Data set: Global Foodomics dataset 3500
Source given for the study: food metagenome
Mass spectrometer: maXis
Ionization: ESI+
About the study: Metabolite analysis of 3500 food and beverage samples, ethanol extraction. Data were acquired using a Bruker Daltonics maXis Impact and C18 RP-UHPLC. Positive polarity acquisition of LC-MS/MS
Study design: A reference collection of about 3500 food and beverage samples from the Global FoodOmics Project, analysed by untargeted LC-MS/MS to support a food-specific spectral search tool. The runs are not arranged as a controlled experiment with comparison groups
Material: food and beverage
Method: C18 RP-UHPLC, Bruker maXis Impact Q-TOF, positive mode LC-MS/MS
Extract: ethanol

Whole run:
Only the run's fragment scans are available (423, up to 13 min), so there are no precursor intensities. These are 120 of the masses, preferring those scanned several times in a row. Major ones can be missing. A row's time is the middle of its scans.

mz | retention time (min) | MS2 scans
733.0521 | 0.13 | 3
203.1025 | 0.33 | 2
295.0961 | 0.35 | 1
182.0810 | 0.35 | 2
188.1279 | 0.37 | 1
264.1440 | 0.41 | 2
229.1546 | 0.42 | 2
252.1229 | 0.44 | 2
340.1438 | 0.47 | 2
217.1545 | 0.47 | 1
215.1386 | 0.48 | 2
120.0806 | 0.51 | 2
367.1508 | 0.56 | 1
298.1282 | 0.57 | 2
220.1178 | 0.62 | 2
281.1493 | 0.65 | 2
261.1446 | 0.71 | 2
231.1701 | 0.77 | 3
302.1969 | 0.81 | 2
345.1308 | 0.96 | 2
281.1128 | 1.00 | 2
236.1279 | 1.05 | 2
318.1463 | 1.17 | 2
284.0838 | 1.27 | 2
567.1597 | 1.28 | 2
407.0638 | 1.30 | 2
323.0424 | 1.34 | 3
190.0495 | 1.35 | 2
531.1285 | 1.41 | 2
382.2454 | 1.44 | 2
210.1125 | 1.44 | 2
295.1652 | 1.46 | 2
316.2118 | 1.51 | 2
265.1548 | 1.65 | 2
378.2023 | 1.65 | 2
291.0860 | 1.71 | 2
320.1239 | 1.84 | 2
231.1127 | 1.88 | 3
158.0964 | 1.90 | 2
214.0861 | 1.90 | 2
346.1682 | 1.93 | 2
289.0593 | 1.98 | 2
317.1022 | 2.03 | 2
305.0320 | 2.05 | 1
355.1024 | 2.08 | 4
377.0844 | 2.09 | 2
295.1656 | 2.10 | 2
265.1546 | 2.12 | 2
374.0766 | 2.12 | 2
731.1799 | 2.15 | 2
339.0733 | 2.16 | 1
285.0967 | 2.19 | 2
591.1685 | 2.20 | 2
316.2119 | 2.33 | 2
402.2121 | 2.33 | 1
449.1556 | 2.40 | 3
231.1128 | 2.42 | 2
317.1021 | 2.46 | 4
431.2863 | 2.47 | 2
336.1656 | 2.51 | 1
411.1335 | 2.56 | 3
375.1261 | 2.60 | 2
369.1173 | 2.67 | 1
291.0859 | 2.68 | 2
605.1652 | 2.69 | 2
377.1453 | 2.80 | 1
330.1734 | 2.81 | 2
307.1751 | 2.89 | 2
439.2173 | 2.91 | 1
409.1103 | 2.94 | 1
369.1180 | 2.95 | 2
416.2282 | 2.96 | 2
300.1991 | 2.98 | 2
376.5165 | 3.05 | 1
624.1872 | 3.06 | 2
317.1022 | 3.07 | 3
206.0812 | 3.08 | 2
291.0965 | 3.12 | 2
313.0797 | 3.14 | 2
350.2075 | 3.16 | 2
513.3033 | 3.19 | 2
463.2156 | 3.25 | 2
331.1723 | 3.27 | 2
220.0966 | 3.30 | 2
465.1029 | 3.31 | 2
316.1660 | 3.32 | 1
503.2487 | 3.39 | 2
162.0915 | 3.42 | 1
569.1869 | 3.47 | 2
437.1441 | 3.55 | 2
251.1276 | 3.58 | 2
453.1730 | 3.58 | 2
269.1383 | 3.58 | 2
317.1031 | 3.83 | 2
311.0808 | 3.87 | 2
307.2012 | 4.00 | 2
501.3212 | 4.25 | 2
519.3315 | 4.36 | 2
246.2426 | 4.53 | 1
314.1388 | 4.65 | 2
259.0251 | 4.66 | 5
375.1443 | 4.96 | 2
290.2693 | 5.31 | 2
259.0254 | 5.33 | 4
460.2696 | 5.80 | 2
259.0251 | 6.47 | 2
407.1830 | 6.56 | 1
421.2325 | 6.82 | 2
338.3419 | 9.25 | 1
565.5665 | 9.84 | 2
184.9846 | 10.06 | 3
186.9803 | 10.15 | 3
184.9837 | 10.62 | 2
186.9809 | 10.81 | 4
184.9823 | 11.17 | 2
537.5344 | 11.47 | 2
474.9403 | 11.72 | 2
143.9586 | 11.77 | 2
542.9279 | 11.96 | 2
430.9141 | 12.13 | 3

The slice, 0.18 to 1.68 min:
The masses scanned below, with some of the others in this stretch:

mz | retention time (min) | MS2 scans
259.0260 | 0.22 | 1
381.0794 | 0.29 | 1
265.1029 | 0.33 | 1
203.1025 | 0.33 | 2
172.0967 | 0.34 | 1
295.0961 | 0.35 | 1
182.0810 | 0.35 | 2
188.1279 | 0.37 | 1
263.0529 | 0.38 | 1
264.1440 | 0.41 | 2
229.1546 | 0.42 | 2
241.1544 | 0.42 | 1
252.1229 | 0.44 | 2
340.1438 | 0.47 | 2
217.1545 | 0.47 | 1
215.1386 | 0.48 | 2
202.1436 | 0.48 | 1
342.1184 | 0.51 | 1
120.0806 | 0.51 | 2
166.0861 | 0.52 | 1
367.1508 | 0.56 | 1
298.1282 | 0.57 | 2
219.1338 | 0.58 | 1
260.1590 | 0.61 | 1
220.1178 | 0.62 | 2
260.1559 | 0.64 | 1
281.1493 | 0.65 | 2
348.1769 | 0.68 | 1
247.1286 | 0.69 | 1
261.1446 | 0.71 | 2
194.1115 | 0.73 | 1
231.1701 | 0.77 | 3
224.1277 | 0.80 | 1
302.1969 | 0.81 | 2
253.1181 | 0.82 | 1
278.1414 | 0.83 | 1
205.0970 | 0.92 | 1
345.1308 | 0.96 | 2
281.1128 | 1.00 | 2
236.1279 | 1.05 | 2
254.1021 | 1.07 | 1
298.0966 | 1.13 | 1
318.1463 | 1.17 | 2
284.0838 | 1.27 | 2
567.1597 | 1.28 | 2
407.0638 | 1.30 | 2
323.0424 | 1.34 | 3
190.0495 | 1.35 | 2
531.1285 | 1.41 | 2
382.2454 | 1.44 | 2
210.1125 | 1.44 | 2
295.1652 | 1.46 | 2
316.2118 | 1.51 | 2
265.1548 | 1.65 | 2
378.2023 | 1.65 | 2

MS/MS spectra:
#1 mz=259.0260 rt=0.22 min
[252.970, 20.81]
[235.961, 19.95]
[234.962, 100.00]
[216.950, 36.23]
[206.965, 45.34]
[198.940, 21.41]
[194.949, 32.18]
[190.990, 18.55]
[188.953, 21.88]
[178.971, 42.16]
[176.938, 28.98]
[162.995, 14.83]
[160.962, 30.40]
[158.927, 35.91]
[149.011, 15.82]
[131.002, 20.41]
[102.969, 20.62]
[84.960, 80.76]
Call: Likely inorganic or metal-containing ion.

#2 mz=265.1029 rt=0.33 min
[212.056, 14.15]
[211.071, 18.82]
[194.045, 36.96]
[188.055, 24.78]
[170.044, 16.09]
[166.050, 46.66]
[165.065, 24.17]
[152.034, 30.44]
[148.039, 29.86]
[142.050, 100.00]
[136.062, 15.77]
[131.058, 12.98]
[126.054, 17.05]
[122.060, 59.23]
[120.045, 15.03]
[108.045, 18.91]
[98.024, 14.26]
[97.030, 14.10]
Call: C9H17N2O7+; most likely C9H16N2O7 as [M+H]+. No structure assigned.

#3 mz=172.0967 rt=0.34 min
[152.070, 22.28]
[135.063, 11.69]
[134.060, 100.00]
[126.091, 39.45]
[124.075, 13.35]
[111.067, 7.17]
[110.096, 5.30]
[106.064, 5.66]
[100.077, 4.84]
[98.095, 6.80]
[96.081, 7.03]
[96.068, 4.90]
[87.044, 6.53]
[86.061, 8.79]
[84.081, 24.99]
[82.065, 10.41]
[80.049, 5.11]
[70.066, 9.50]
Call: C8H14NO3+; most likely C8H13NO3 as [M+H]+. No structure assigned.

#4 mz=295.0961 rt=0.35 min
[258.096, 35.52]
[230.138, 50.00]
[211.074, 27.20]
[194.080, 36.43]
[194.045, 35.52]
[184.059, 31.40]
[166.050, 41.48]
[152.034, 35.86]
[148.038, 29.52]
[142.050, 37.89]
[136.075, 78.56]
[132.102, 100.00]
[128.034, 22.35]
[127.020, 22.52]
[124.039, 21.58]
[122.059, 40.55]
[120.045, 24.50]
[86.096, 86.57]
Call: Small ions: 142.050 C6H8NO3+, 132.102 C6H14NO2+, 128.034 C5H6NO3+, 86.096 C5H12N+.

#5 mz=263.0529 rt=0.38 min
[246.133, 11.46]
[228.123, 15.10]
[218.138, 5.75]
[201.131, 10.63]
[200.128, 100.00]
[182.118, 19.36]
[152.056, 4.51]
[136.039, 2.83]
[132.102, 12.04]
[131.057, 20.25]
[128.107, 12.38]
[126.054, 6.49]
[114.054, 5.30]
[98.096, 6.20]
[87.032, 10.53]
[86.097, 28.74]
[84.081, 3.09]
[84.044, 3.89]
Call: Small ions: 114.054 C5H8NO2+, 86.097 C5H12N+.

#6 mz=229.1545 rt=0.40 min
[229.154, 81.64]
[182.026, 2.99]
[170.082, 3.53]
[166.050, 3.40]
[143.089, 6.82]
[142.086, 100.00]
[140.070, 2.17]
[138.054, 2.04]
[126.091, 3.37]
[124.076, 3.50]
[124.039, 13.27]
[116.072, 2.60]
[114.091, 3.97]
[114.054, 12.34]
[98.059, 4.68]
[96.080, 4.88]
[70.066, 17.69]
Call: Tentatively Tmap, CC(C(=O)N1CCCC1C(=O)[O-])[N+](C)(C)C (C11H21N2O3, [M]+).
Possible structures (probability):
  Tmap, CC(C(=O)N1CCCC1C(=O)[O-])[N+](C)(C)C as [M]+ (66%)
  C[N+](C)(C)CCC(=O)N1CCCC1C(=O)O as [M]+ (in silico) (3%)
  none of these (31%)

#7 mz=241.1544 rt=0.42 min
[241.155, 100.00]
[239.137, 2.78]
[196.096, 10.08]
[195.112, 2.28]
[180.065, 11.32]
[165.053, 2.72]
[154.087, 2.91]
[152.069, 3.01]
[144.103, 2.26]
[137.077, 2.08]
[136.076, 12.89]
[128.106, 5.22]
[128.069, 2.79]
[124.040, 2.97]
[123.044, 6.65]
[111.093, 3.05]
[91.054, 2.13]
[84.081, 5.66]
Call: Best ion formula, uncertain: C12H21N2O3+.
Possible structures for C12H17NO3 [M+NH4]+ (probability):
  Bucetin, CCOc1ccc(NC(=O)CC(C)O)cc1 (7%)
  3-(4-hydroxyphenyl)-2-(propan-2-ylamino)propanoic acid, CC(C)NC(Cc1ccc(O)cc1)C(=O)O (3%)
  none of these (90%)

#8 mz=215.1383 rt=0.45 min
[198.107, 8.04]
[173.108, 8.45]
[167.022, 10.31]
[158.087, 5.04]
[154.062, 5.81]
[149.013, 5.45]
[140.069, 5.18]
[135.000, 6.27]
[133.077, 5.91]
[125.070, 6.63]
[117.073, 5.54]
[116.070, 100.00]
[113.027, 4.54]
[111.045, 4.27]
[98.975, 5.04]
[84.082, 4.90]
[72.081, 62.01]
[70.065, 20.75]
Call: C10H19N2O3+; most likely C10H18N2O3 as [M+H]+. No structure assigned. Likely class: Carboxylic acids and derivatives. A better scan would help confirm this.

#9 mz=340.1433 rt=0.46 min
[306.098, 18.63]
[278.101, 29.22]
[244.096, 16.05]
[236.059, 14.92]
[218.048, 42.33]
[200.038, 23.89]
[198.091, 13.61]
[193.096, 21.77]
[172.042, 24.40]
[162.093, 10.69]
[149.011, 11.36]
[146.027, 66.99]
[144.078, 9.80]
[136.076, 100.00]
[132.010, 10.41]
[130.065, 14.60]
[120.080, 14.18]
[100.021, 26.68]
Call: Small ions: 136.076 C8H10NO+, 130.065 C9H8N+, 120.080 C8H10N+.

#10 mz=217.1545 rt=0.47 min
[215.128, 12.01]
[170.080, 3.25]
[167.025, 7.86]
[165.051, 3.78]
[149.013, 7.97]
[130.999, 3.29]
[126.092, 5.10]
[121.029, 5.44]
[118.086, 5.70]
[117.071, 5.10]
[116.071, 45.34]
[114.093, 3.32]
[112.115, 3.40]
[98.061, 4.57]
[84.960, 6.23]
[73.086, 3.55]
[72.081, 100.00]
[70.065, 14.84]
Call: Best ion formula, uncertain: C10H21N2O3+. The call may need more than this one scan.
Possible structures for C10H20N2O3 [M+H]+ (probability):
  Valylvaline, CC(C)C(N)C(=O)NC(C(=O)O)C(C)C (11%)
  none of these (89%)

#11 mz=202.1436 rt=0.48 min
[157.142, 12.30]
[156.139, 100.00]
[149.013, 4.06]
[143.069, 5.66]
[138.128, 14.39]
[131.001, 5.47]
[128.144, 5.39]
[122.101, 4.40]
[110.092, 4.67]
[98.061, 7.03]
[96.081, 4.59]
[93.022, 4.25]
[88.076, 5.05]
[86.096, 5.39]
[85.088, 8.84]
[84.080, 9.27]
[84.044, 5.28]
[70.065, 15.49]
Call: Ion formula C10H20NO3+; adduct and structure open. Likely class: Carboxylic acids and derivatives. A better scan would help confirm this.

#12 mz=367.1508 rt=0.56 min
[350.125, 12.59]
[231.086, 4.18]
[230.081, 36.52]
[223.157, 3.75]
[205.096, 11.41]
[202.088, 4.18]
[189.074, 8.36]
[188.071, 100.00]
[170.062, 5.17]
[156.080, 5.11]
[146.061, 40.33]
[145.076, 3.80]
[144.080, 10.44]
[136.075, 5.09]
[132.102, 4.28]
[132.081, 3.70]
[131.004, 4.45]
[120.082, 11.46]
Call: C17H23N2O7+; most likely C17H22N2O7 as [M+H]+. No structure assigned.
Possible structures for C17H22N2O7 [M+H]+ (probability):
  Tryptophan 2-C-mannoside, NC(Cc1c(C2OC(CO)C(O)C(O)C2O)[nH]c2ccccc12)C(=O)O (29%)
  1-beta-D-Glucopyranosyl-L-tryptophan, NC(Cc1cn(C2OC(CO)C(O)C(O)C2O)c2ccccc12)C(=O)O (9%)
  NC(Cc1c[nH]c2ccccc12)C(=O)OC1C(O)OC(CO)C(O)C1O (4%)
  none of these (58%)

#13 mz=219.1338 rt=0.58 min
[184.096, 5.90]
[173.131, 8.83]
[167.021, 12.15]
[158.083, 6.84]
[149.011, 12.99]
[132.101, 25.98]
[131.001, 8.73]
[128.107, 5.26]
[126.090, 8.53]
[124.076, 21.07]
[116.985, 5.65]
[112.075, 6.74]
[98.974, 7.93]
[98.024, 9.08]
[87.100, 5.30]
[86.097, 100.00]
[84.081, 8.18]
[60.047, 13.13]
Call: C9H19N2O4+; most likely C9H18N2O4 as [M+H]+. No structure assigned. Likely class: Carboxylic acids and derivatives. A better scan would help confirm this.

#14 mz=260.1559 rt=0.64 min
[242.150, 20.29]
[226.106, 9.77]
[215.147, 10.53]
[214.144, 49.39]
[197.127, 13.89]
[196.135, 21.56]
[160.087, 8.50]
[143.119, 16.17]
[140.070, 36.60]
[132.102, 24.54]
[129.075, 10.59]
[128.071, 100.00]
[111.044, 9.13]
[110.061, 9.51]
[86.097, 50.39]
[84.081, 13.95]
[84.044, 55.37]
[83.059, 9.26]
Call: Small ions: 132.102 C6H14NO2+.

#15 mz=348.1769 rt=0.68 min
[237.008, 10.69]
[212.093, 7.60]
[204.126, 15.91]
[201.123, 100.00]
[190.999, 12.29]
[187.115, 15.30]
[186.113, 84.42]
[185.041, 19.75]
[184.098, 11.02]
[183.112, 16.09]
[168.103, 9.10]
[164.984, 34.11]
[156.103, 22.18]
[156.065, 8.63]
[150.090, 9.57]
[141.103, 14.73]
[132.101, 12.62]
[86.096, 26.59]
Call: Small ions: 86.096 C5H12N+.

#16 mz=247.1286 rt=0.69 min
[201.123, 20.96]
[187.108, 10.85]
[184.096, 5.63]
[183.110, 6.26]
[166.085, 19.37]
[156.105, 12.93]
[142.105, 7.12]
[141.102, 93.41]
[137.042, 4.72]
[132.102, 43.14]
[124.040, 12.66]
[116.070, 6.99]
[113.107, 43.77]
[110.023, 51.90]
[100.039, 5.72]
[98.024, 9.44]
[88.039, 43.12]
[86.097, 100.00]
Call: Tentatively aspartylleucine, CC(C)CC(NC(=O)C(N)CC(=O)O)C(=O)O or a related isomer (C10H18N2O5, [M+H]+). Likely class: Carboxylic acids and derivatives.

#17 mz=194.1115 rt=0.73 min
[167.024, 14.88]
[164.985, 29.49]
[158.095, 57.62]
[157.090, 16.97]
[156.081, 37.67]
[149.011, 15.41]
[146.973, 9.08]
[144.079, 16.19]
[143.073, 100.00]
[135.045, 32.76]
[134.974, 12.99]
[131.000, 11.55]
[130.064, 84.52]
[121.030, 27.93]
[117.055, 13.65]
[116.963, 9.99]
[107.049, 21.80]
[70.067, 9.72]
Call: Unassigned.

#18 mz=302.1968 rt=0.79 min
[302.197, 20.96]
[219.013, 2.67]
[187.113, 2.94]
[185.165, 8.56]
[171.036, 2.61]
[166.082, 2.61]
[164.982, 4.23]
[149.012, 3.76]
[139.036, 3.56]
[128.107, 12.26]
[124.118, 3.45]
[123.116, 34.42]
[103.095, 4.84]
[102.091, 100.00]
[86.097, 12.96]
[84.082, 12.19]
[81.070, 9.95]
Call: Tentatively CC1(C)CC(OC(=O)CCC(=O)O)CC(C)(C)N1CCO (C15H27NO5, [M+H]+).
Possible structures for C15H27NO5 [M+H]+ (probability):
  CC1(C)CC(OC(=O)CCC(=O)O)CC(C)(C)N1CCO (64%)
  CC1(C)CC(O)CC(C)(C)N1CCOC(=O)CCC(=O)O (5%)
  CCON1C(C)(C)CC(OC(=O)CCC(=O)O)CC1(C)C (4%)
  CC(O)N1C(C)(C)CC(OC(=O)CCC(=O)O)CC1(C)C (3%)
  none of these (24%)

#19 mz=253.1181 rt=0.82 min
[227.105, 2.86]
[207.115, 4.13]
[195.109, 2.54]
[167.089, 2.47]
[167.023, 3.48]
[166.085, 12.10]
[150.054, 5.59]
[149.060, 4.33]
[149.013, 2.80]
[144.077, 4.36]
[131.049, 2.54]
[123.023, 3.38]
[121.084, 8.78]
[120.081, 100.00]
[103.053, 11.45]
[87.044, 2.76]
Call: Tentatively Ser-phe, NC(CO)C(=O)NC(Cc1ccccc1)C(=O)O or a related isomer (C12H16N2O4, [M+H]+). Likely class: Carboxylic acids and derivatives.

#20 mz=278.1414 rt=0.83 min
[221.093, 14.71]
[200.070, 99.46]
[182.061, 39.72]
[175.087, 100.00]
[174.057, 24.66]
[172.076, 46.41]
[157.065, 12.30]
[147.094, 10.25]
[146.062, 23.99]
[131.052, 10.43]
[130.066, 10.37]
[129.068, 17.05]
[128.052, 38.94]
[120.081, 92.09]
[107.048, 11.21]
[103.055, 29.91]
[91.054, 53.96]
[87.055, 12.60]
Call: Small ions: 120.081 C8H10N+, 91.054 C7H7+.

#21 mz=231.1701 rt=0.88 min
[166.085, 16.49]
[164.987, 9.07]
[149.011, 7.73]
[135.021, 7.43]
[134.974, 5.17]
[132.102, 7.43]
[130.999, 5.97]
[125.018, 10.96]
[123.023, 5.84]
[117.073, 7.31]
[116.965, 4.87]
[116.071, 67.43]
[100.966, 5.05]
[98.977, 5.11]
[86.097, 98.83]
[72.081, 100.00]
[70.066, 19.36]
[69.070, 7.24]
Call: Tentatively H-Ile-Val-OH, CCC(C)C(N)C(=O)NC(C(=O)O)C(C)C or a related isomer (C11H22N2O3, [M+H]+). Likely class: Carboxylic acids and derivatives. A better scan would help confirm this.
Possible structures for C11H22N2O3 [M+H]+ (probability):
  H-Ile-Val-OH, CCC(C)C(N)C(=O)NC(C(=O)O)C(C)C (10%)
  Leucylvaline, CC(C)CC(N)C(=O)NC(C(=O)O)C(C)C (8%)
  none of these (82%)

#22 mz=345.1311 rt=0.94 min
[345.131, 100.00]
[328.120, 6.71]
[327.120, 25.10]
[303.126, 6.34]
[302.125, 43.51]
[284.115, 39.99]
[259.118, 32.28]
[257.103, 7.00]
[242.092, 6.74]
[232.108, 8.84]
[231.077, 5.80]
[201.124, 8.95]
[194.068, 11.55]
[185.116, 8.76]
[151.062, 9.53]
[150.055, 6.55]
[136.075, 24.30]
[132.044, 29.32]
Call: Neutral losses: H2O to 327.120, HNCO to 302.125.

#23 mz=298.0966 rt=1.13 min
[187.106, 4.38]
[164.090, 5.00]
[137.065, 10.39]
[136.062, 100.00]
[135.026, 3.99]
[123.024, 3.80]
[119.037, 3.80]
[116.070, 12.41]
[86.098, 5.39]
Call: [M+H]+ of C11H15N5O3S, probably 5'-methylthioadenosine, CSCC1OC(n2cnc3c(N)ncnc32)C(O)C1O.
Possible structures for C11H15N5O3S [M+H]+ (probability):
  5'-methylthioadenosine, CSCC1OC(n2cnc3c(N)ncnc32)C(O)C1O (72%)
  none of these (28%)

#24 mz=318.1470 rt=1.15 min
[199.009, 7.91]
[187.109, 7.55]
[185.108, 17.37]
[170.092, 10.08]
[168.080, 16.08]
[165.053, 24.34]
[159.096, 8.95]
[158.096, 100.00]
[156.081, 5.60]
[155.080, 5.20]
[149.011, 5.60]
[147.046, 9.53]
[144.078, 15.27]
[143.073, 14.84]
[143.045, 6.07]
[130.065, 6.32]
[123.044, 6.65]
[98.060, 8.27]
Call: Formula candidates: C14H25NO5P+ 0.14. Small ions: 170.092 C7H12N3O2+, 158.096 C11H12N+, 130.065 C9H8N+, 123.044 C7H7O2+, 98.060 C5H8NO+.

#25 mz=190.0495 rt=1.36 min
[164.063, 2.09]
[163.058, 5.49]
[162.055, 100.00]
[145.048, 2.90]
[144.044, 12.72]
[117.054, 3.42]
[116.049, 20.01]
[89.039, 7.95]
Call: [M+H]+ of C10H7NO3, probably Kynurenic acid, O=C(O)c1cc(=O)c2ccccc2[nH]1. Likely class: Quinolines and derivatives.
Possible structures for C10H7NO3 [M+H]+ (probability):
  Kynurenic acid, O=C(O)c1cc(=O)c2ccccc2[nH]1 (79%)
  8-hydroxy-2-quinolinecarboxylic acid, O=C(O)c1ccc2cccc(O)c2n1 (5%)
  none of these (16%)

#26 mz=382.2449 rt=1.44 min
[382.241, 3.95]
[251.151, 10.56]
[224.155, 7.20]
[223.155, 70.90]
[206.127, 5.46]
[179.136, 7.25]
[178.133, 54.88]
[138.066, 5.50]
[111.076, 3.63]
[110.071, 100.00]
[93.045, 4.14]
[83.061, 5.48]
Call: C18H32N5O4+; most likely C18H31N5O4 as [M+H]+. No structure assigned. Likely class: Polypeptides.
Possible structures for C18H31N5O4 [M+H]+ (probability):
  CC(C)CC(NC(=O)C(CC(C)C)NC(=O)C(N)Cc1cnc[nH]1)C(=O)O (16%)
  CCC(C)C(NC(=O)C(CC(C)C)NC(=O)C(N)Cc1cnc[nH]1)C(=O)O (8%)
  CCC(C)C(NC(=O)C(NC(=O)C(N)Cc1cnc[nH]1)C(C)CC)C(=O)O (8%)
  CCC(C)C(NC(=O)C(N)Cc1cnc[nH]1)C(=O)NC(CC(C)C)C(=O)O (6%)
  none of these (62%)

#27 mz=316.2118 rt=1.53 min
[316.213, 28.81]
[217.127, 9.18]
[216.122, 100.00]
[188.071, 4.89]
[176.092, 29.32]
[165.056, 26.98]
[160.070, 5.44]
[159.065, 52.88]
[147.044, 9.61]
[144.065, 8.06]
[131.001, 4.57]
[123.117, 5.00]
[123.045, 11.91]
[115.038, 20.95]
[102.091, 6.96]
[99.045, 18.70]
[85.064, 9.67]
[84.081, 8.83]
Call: Tentatively COC(=O)CCC(=O)OCCN1C(C)(C)CC(O)CC1(C)C (C16H29NO5, [M+H]+).
Possible structures for C16H29NO5 [M+H]+ (probability):
  COC(=O)CCC(=O)OCCN1C(C)(C)CC(O)CC1(C)C (62%)
  C=C(CC(=O)OC)OOCCN1C(C)(C)CC(O)CC1(C)C (6%)
  COC(=O)CCC(=O)OCCN1C(C)(C)CCC(O)C1(C)C (3%)
  none of these (29%)

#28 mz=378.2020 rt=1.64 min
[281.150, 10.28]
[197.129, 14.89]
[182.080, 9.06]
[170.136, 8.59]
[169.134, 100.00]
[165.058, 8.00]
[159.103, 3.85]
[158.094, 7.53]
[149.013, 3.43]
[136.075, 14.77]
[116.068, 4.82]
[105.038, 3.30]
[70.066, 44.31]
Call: Tentatively Pro-Val-Tyr, CC(C)C(NC(=O)C1CCCN1)C(=O)NC(Cc1ccc(O)cc1)C(=O)O or a related isomer (C19H27N3O5, [M+H]+).

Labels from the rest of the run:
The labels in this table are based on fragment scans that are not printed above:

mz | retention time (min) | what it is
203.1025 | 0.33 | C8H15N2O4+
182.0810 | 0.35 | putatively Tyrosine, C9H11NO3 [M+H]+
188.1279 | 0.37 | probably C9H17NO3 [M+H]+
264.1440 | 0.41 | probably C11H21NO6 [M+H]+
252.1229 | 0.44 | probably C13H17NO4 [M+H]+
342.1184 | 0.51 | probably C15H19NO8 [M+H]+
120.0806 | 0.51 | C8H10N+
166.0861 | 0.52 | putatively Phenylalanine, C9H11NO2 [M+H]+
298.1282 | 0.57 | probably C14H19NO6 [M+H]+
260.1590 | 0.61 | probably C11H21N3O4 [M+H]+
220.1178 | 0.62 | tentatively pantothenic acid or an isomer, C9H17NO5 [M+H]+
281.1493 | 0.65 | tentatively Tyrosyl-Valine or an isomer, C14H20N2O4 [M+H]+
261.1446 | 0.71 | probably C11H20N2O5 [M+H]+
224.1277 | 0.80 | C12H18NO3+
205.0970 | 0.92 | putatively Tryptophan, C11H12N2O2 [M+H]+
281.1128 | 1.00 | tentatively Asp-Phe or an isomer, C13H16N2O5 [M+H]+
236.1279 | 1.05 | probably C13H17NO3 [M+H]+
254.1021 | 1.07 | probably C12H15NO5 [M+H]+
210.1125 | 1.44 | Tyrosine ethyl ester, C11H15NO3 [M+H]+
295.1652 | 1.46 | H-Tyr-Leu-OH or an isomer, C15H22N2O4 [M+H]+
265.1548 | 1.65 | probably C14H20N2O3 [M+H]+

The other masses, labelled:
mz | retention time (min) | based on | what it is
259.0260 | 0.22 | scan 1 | probably an inorganic or metal-containing ion
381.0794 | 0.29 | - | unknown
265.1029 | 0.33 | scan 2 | probably C9H16N2O7 [M+H]+
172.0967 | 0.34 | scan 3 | probably C8H13NO3 [M+H]+
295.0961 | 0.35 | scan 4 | unknown
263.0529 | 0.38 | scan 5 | unknown
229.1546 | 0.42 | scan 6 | tentatively Tmap, C11H21N2O3 [M]+
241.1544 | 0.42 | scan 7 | tentatively C12H21N2O3+
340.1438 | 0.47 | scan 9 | unknown
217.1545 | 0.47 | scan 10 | tentatively C10H21N2O3+
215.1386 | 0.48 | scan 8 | probably C10H18N2O3 [M+H]+
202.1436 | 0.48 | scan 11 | probably C10H20NO3+
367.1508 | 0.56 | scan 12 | probably C17H22N2O7 [M+H]+
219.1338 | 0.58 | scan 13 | probably C9H18N2O4 [M+H]+
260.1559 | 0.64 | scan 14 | unknown
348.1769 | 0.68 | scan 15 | unknown
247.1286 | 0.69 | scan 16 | tentatively aspartylleucine or an isomer, C10H18N2O5 [M+H]+
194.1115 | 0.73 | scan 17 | unknown
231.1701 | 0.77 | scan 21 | tentatively H-Ile-Val-OH or an isomer, C11H22N2O3 [M+H]+
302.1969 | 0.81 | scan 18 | tentatively CC1(C)CC(OC(=O)CCC(=O)O)CC(C)(C)N1CCO, C15H27NO5 [M+H]+, usually a lab contaminant
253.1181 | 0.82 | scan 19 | tentatively Ser-phe or an isomer, C12H16N2O4 [M+H]+
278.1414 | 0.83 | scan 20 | unknown
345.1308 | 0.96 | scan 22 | unknown
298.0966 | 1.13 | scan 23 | likely 5'-methylthioadenosine, C11H15N5O3S [M+H]+
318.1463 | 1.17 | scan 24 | unknown
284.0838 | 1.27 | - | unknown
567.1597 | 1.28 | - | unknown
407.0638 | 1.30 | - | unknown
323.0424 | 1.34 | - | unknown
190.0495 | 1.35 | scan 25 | likely Kynurenic acid, C10H7NO3 [M+H]+
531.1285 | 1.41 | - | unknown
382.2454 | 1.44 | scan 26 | probably C18H31N5O4 [M+H]+
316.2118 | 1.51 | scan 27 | tentatively COC(=O)CCC(=O)OCCN1C(C)(C)CC(O)CC1(C)C, C16H29NO5 [M+H]+, usually a lab contaminant
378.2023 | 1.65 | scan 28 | tentatively Pro-Val-Tyr or an isomer, C19H27N3O5 [M+H]+